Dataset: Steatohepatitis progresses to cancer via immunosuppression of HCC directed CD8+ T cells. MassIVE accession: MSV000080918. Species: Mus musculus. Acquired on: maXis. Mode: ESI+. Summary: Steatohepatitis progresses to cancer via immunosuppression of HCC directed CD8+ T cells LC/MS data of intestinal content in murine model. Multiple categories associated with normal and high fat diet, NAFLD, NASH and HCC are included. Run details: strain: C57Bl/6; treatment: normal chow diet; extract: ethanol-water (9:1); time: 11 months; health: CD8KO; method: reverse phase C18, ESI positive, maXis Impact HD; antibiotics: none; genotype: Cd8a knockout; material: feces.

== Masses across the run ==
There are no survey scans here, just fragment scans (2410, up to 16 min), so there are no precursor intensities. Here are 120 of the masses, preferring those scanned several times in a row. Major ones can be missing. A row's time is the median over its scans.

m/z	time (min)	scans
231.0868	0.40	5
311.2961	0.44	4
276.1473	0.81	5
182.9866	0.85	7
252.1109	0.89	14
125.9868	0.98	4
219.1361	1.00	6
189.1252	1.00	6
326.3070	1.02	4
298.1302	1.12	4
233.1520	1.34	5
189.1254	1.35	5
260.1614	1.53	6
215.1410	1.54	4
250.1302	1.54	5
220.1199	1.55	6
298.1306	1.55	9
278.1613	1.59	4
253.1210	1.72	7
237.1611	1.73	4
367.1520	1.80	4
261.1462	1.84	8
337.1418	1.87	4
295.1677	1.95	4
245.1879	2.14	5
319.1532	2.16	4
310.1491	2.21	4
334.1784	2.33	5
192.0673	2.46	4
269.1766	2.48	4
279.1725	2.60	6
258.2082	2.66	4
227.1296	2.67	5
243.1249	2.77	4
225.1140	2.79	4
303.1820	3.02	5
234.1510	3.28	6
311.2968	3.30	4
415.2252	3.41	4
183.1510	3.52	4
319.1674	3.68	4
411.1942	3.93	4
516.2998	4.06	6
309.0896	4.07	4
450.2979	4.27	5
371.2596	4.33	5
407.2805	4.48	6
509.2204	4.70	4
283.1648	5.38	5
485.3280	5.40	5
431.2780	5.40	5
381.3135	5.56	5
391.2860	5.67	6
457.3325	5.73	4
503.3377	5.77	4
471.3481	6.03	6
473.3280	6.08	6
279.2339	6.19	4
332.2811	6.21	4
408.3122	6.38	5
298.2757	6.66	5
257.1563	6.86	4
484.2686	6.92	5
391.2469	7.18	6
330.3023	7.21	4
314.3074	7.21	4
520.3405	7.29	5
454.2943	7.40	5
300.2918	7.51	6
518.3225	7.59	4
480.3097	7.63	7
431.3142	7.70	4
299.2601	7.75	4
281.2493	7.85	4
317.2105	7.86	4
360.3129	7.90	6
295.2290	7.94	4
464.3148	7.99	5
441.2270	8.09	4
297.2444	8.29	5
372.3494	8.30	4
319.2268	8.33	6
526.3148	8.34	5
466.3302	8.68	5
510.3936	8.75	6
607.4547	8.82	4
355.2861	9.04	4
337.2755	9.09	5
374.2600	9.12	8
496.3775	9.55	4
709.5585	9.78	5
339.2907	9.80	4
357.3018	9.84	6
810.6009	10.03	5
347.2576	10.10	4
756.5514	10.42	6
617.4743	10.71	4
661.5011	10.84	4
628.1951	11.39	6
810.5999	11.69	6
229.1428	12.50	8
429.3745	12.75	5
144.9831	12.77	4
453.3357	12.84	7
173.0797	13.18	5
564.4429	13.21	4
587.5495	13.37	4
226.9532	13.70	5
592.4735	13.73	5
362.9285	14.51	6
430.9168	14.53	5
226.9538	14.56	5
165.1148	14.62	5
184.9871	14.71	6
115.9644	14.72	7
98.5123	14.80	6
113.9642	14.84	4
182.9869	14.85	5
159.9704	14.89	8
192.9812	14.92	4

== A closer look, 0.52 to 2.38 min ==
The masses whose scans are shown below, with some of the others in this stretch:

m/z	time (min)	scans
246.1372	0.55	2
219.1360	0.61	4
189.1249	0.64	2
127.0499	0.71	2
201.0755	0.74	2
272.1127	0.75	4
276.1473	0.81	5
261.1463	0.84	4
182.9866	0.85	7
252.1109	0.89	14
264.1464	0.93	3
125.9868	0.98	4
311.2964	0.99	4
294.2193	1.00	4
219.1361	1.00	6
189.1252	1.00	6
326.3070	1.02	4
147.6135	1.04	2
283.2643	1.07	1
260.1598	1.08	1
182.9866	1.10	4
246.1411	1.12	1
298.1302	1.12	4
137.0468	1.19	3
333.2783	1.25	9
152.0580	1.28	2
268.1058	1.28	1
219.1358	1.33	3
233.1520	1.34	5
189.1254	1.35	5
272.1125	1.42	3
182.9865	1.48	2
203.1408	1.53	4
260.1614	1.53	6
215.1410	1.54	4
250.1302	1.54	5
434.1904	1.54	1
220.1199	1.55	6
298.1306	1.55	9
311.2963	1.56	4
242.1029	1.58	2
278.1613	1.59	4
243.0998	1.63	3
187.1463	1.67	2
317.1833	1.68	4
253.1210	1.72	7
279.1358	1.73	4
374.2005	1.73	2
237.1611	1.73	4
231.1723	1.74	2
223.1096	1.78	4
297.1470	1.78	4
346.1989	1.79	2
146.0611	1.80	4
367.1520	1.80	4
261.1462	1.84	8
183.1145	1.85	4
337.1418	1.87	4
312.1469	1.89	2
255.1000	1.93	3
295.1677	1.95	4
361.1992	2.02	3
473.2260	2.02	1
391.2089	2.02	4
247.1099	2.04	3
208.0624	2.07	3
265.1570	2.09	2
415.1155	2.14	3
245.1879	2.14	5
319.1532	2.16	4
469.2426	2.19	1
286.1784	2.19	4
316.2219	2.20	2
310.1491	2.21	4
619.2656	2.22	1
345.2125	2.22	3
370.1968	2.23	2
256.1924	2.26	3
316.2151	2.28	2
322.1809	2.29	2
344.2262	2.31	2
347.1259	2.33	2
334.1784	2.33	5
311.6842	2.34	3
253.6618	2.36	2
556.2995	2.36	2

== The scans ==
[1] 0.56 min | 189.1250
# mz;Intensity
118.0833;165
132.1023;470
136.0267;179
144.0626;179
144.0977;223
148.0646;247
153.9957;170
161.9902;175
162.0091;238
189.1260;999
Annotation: Ion formula C8H17N2O3+; adduct and structure open. This scan alone may not settle the call. Some main peaks are unassigned, so the spectrum may be mixed.

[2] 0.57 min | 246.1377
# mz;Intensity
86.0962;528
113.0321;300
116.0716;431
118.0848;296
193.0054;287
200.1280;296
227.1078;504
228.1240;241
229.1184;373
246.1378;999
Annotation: Fragments with one fitting formula: 86.0962 C5H12N+. Possible markers: 86.0962 (leucine or isoleucine immonium).

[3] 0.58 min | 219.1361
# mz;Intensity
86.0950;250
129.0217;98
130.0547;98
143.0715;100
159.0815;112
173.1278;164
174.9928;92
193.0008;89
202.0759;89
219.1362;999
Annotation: Ion formula C9H19N2O4+; adduct and structure open. This scan alone may not settle the call.

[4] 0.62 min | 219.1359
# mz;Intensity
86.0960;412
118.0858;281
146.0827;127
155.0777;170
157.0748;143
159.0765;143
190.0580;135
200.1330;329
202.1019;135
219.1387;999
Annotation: Fragments with one fitting formula: 118.0858 C5H12NO2+, 86.0960 C5H12N+. Possible markers: 86.0960 (leucine or isoleucine immonium).

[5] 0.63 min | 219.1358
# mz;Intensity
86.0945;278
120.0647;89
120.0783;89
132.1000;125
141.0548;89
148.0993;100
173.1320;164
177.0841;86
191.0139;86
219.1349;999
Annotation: Ion formula C9H19N2O4+; adduct and structure open. This scan alone may not settle the call.

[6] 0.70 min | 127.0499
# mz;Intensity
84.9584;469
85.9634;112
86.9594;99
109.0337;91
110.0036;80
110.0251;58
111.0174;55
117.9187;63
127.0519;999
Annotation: Ion formula probably C5H7N2O2+. This scan alone may not settle the call.

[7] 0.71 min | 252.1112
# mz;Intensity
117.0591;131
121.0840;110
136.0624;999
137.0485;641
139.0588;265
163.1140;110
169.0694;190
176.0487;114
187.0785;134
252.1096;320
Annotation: Likely formula C10H13N5O3 ([M+H]+, ion C10H14N5O3+). This scan alone may not settle the call.
Structure candidates for C10H13N5O3 [M+H]+, most likely first:
  cordycepin, Nc1ncnc2c1ncn2C1OC(CO)CC1O, p=0.09
  Deoxyadenosine, Nc1ncnc2c1ncn2C1CC(O)C(CO)O1, p=0.03
  5'-deoxyadenosine, CC1OC(n2cnc3c(N)ncnc32)C(O)C1O, p=0.03
  something else, p=0.85
Peak formulas, by exact mass:
  136.0624: C5H6N5+
  252.1096: C10H14N5O3+ (precursor)

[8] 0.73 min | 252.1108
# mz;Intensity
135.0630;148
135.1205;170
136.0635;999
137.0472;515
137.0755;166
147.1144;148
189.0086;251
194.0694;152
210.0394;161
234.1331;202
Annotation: Likely formula C10H13N5O3 ([M+H]+, ion C10H14N5O3+). This scan alone may not settle the call.
Structure candidates for C10H13N5O3 [M+H]+, most likely first:
  cordycepin, Nc1ncnc2c1ncn2C1OC(CO)CC1O, p=0.15
  Deoxyadenosine, Nc1ncnc2c1ncn2C1CC(O)C(CO)O1, p=0.10
  Oxetanocin A, Nc1ncnc2c1ncn2C1OC(CO)C1CO, p=0.05
  5'-deoxyadenosine, CC1OC(n2cnc3c(N)ncnc32)C(O)C1O, p=0.03
  something else, p=0.67
Peak formulas, by exact mass:
  137.0472: C5H5N4O+

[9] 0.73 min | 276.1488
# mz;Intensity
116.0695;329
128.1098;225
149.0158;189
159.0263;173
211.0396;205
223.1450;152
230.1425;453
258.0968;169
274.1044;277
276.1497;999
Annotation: Precursor loses CH2O2 to 230.1425. Fragments with one fitting formula: 116.0695 C5H10NO2+.

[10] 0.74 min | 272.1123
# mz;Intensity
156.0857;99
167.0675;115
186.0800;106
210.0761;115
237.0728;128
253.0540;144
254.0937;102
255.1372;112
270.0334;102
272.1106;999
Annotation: Ion formula probably C10H19NNaO6+. Another ion of the same compound would help confirm this.

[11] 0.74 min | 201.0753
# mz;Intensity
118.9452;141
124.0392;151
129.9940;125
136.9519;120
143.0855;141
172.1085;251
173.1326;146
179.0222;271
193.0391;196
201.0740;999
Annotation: Ion formula probably C7H14NaO5+. Another ion of the same compound would help confirm this. Some main peaks are unassigned, so the spectrum may be mixed.

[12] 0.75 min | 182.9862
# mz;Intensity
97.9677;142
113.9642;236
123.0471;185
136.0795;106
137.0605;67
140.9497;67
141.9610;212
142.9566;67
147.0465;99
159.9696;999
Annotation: Likely inorganic or metal-containing ion.

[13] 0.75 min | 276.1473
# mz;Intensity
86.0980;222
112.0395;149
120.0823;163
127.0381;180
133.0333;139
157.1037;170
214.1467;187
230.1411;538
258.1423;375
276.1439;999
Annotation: Ion formula probably C12H22NO6+. This scan alone may not settle the call.

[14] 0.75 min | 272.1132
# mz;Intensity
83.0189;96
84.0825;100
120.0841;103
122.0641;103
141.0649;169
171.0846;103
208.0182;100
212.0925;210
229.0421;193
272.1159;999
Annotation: Precursor loses C2H4O2 to 212.0925. Fragments with one fitting formula: 84.0825 C5H10N+. Possible markers: 84.0825 (lysine or pipecolate immonium).

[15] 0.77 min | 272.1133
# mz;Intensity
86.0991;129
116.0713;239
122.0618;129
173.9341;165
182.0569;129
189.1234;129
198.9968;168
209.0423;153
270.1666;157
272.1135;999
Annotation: Ion formula probably C10H19NNaO6+. Another ion of the same compound would help confirm this.

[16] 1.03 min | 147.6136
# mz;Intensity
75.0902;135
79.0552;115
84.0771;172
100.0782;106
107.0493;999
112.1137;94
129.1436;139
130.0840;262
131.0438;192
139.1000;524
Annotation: Not annotated.

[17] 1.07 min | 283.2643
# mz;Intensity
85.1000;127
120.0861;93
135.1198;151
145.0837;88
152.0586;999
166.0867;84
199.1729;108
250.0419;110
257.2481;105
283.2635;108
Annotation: Ion formula probably C18H35O2+. Some main peaks are unassigned, so the spectrum may be mixed.

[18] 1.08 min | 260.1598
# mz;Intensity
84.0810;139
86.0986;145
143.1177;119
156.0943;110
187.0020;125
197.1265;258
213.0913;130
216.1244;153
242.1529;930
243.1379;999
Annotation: Ion formula C11H22N3O4+; adduct and structure open. This scan alone may not settle the call.

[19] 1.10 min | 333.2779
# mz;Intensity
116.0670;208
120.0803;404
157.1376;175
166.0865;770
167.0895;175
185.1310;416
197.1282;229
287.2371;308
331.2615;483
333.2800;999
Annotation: Precursor loses C2H6O to 287.2371.

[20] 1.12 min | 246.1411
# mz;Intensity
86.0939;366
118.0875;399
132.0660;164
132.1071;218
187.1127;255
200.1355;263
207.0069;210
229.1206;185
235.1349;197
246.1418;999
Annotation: Precursor loses CH2O2 to 200.1355. Fragments with one fitting formula: 118.0875 C5H12NO2+.

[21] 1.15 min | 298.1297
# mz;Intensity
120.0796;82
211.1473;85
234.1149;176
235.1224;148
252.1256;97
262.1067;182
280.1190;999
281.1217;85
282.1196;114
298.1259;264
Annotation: Ion formula probably C14H20NO6+.
Structure candidates for C14H19NO6 [M+H]+, most likely first:
  COc1ccc(C=NC2C(O)OC(CO)C(O)C2O)cc1, p=0.20
  something else, p=0.80
Peak formulas, by exact mass:
  120.0796: C8H10N+
  234.1149: C13H16NO3+
  252.1256: C13H18NO4+
  262.1067: C14H16NO4+
  280.1190: C14H18NO5+

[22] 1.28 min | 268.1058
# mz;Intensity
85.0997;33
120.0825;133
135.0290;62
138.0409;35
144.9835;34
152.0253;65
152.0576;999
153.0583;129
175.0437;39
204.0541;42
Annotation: Tentatively 2'-Deoxyguanosine, N=c1nc(O)c2ncn(C3CC(O)C(CO)O3)c2[nH]1 (C10H13N5O4, [M+H]+).
Structure candidates for C10H13N5O4 [M+H]+, most likely first:
  2'-Deoxyguanosine, N=c1nc(O)c2ncn(C3CC(O)C(CO)O3)c2[nH]1, p=0.55
  Nc1nc(=O)c2ncn(C3OC(CO)CC3O)c2[nH]1, p=0.04
  something else, p=0.41
Peak formulas, by exact mass:
  120.0825: C8H10N+
  135.0290: C5H3N4O+
  152.0576: C5H6N5O+

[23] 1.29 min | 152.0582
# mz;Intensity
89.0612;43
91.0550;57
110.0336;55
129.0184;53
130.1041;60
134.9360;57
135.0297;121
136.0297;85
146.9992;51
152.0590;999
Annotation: Ion formula C5H6N5O+; adduct and structure open. This scan alone may not settle the call.

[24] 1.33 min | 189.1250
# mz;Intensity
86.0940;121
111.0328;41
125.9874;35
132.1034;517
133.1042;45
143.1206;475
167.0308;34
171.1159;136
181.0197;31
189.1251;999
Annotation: Ion formula C8H17N2O3+; adduct and structure open. This scan alone may not settle the call.

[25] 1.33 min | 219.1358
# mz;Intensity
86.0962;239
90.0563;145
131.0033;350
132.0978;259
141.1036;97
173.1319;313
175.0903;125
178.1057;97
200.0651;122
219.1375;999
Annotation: Ion formula C9H19N2O4+; adduct and structure open. This scan alone may not settle the call.

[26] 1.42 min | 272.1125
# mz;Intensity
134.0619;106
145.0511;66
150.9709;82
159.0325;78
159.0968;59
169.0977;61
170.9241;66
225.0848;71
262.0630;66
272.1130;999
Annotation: Ion formula probably C10H19NNaO6+. Another ion of the same compound would help confirm this.

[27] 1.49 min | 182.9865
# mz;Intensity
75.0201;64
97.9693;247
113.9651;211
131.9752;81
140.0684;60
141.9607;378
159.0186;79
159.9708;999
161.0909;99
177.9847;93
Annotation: Likely inorganic or metal-containing ion.

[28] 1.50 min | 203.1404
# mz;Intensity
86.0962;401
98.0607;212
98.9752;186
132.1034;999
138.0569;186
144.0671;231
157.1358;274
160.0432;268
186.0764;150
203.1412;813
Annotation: Likely formula C9H18N2O3 ([M+H]+, ion C9H19N2O3+).
Structure candidates for C9H18N2O3 [M+H]+, most likely first:
  Ala-Leu, CC(C)CC(NC(=O)C(C)N)C(=O)O, p=0.26
  Ala-Ile, CCC(C)C(NC(=O)C(C)N)C(=O)O, p=0.15
  H-Beta-Ala-Leu-OH, CC(C)CC(NC(=O)CCN)C(=O)O, p=0.03
  something else, p=0.56
Peak formulas, by exact mass:
  86.0962: C5H12N+
  98.0607: C5H8NO+
  132.1034: C6H14NO2+
  144.0671: C6H10NO3+
  157.1358: C8H17N2O+
  203.1412: C9H19N2O3+ (precursor)

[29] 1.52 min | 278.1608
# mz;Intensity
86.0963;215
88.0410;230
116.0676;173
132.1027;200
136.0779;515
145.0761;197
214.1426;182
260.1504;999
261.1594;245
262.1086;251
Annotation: Ion formula probably C12H24NO6+. This scan alone may not settle the call.
Structure candidates for C12H23NO6 [M+H]+, most likely first:
  O=C(O)CCCCCN1CC(O)C(O)C(O)C1CO, p=0.07
  CC(C)(CNC(=O)C(O)C(C)(C)CO)C(O)C(=O)O, p=0.05
  something else, p=0.88
Peak formulas, by exact mass:
  86.0963: C5H12N+
  88.0410: C3H6NO2+
  132.1027: C6H14NO2+
  136.0779: C8H10NO+
  214.1426: C11H20NO3+
  260.1504: C12H22NO5+

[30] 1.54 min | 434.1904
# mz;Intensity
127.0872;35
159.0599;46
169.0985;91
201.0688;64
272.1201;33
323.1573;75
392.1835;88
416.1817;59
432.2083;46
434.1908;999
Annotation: Precursor loses H2O to 416.1817, C2H2O to 392.1835.

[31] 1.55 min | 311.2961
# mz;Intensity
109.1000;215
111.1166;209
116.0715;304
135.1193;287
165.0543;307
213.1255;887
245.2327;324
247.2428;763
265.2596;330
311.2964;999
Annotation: Fragments with one fitting formula: 111.1166 C8H15+.

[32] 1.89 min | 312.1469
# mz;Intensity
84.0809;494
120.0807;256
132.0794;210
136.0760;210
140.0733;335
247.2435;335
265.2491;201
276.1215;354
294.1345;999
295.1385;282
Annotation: Precursor loses H2O to 294.1345. Fragments with one fitting formula: 84.0809 C5H10N+. Possible markers: 84.0809 (lysine or pipecolate immonium).

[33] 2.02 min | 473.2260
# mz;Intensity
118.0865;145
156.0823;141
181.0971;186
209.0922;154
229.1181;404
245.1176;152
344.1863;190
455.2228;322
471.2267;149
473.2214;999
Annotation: Precursor loses C5H7NO3 to 344.1863. Fragments with one fitting formula: 118.0865 C5H12NO2+.

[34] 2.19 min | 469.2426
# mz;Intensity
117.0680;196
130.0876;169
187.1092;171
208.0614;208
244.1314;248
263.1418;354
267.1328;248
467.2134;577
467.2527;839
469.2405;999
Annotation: Unknown.

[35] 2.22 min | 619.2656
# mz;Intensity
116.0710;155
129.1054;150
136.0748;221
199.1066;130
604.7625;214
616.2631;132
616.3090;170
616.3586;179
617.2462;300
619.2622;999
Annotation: Fragments with one fitting formula: 116.0710 C5H10NO2+.

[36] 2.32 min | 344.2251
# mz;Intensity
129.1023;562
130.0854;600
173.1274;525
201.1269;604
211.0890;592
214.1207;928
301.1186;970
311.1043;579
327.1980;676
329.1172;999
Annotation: Precursor loses NH3 to 327.1980.

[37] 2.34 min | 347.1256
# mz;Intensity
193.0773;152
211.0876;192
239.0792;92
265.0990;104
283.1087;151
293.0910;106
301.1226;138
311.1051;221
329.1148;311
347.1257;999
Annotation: Ion formula probably C17H19N2O6+.
Structure candidates for C17H18N2O6 [M+H]+, most likely first:
  Nifedipine, COC(=O)C1=C(C)NC(C)=C(C(=O)OC)C1c1ccccc1[N+](=O)[O-], p=0.35
  O=C(O)CCC(=O)c1c(CO)c2cc(C3CCOC3)cnc2[nH]c1=O, p=0.03
  something else, p=0.62
Peak formulas, by exact mass:
  193.0773: C13H9N2+
  211.0876: C13H11N2O+
  265.0990: C16H13N2O2+
  283.1087: C16H15N2O3+
  293.0910: C17H13N2O3+
  301.1226: C16H17N2O4+
  311.1051: C17H15N2O4+
  329.1148: C17H17N2O5+
  347.1257: C17H19N2O6+ (precursor)

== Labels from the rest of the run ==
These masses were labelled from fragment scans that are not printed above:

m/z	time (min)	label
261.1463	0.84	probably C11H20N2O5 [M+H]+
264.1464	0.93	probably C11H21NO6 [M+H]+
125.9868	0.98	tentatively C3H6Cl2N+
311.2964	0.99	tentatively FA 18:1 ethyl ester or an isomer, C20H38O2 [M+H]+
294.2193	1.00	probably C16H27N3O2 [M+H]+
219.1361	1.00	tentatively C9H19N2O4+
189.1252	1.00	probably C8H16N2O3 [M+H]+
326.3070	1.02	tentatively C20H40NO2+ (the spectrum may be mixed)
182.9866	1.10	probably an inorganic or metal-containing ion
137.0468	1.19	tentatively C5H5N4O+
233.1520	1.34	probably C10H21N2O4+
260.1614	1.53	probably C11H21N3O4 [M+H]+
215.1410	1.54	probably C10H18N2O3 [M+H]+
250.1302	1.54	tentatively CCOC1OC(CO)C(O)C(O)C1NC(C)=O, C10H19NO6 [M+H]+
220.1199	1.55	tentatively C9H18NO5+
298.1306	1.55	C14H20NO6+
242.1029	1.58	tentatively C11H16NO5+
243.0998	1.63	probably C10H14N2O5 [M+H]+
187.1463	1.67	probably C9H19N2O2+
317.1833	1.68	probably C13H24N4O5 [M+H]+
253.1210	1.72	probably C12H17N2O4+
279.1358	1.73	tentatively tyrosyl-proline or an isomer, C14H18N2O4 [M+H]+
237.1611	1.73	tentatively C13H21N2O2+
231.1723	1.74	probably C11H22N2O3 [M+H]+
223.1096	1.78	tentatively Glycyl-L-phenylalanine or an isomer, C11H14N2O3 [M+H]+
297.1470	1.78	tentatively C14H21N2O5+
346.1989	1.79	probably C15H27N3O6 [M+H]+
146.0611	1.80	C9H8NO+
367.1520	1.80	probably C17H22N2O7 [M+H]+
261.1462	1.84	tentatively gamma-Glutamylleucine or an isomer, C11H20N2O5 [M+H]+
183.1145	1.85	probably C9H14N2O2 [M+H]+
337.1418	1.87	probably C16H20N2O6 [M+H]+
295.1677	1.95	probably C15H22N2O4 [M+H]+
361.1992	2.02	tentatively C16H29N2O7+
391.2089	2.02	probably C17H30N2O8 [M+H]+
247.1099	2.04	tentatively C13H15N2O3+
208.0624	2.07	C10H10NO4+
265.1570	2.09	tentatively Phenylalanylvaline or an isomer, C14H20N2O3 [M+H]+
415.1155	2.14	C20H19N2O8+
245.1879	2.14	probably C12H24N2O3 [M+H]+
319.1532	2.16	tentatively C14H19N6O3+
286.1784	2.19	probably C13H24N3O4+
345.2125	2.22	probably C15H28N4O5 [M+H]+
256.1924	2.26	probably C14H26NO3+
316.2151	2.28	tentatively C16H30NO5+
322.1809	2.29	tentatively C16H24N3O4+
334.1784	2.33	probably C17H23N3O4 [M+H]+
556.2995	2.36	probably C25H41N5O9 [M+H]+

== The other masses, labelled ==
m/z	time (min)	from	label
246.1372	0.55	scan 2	unassigned
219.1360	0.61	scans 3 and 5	probably C9H19N2O4+
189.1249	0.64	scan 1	probably C8H17N2O3+ (the spectrum may be mixed)
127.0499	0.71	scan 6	tentatively C5H7N2O2+
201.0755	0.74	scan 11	tentatively C7H14NaO5+ (the spectrum may be mixed)
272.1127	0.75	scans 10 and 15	tentatively C10H19NNaO6+
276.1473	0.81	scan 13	tentatively C12H22NO6+
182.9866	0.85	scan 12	probably an inorganic or metal-containing ion
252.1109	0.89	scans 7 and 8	probably C10H13N5O3 [M+H]+
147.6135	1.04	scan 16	unassigned
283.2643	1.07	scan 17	tentatively C18H35O2+ (the spectrum may be mixed)
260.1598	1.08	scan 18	probably C11H22N3O4+
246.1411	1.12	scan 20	unassigned
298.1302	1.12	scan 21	tentatively C14H20NO6+
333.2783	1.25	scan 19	unassigned
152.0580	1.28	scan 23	probably C5H6N5O+
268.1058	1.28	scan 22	tentatively 2'-Deoxyguanosine, C10H13N5O4 [M+H]+
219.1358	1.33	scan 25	probably C9H19N2O4+
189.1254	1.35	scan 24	probably C8H17N2O3+
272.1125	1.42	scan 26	tentatively C10H19NNaO6+
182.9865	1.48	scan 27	probably an inorganic or metal-containing ion
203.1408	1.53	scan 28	probably C9H18N2O3 [M+H]+
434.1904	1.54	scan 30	unassigned
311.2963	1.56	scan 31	unassigned
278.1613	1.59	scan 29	tentatively C12H24NO6+
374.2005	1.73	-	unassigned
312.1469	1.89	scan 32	unassigned
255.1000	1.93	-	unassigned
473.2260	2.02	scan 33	unassigned
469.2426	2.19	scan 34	unassigned
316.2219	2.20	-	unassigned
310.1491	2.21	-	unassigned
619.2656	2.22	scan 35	unassigned
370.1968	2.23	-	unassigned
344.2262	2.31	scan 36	unassigned
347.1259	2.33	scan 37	tentatively C17H19N2O6+
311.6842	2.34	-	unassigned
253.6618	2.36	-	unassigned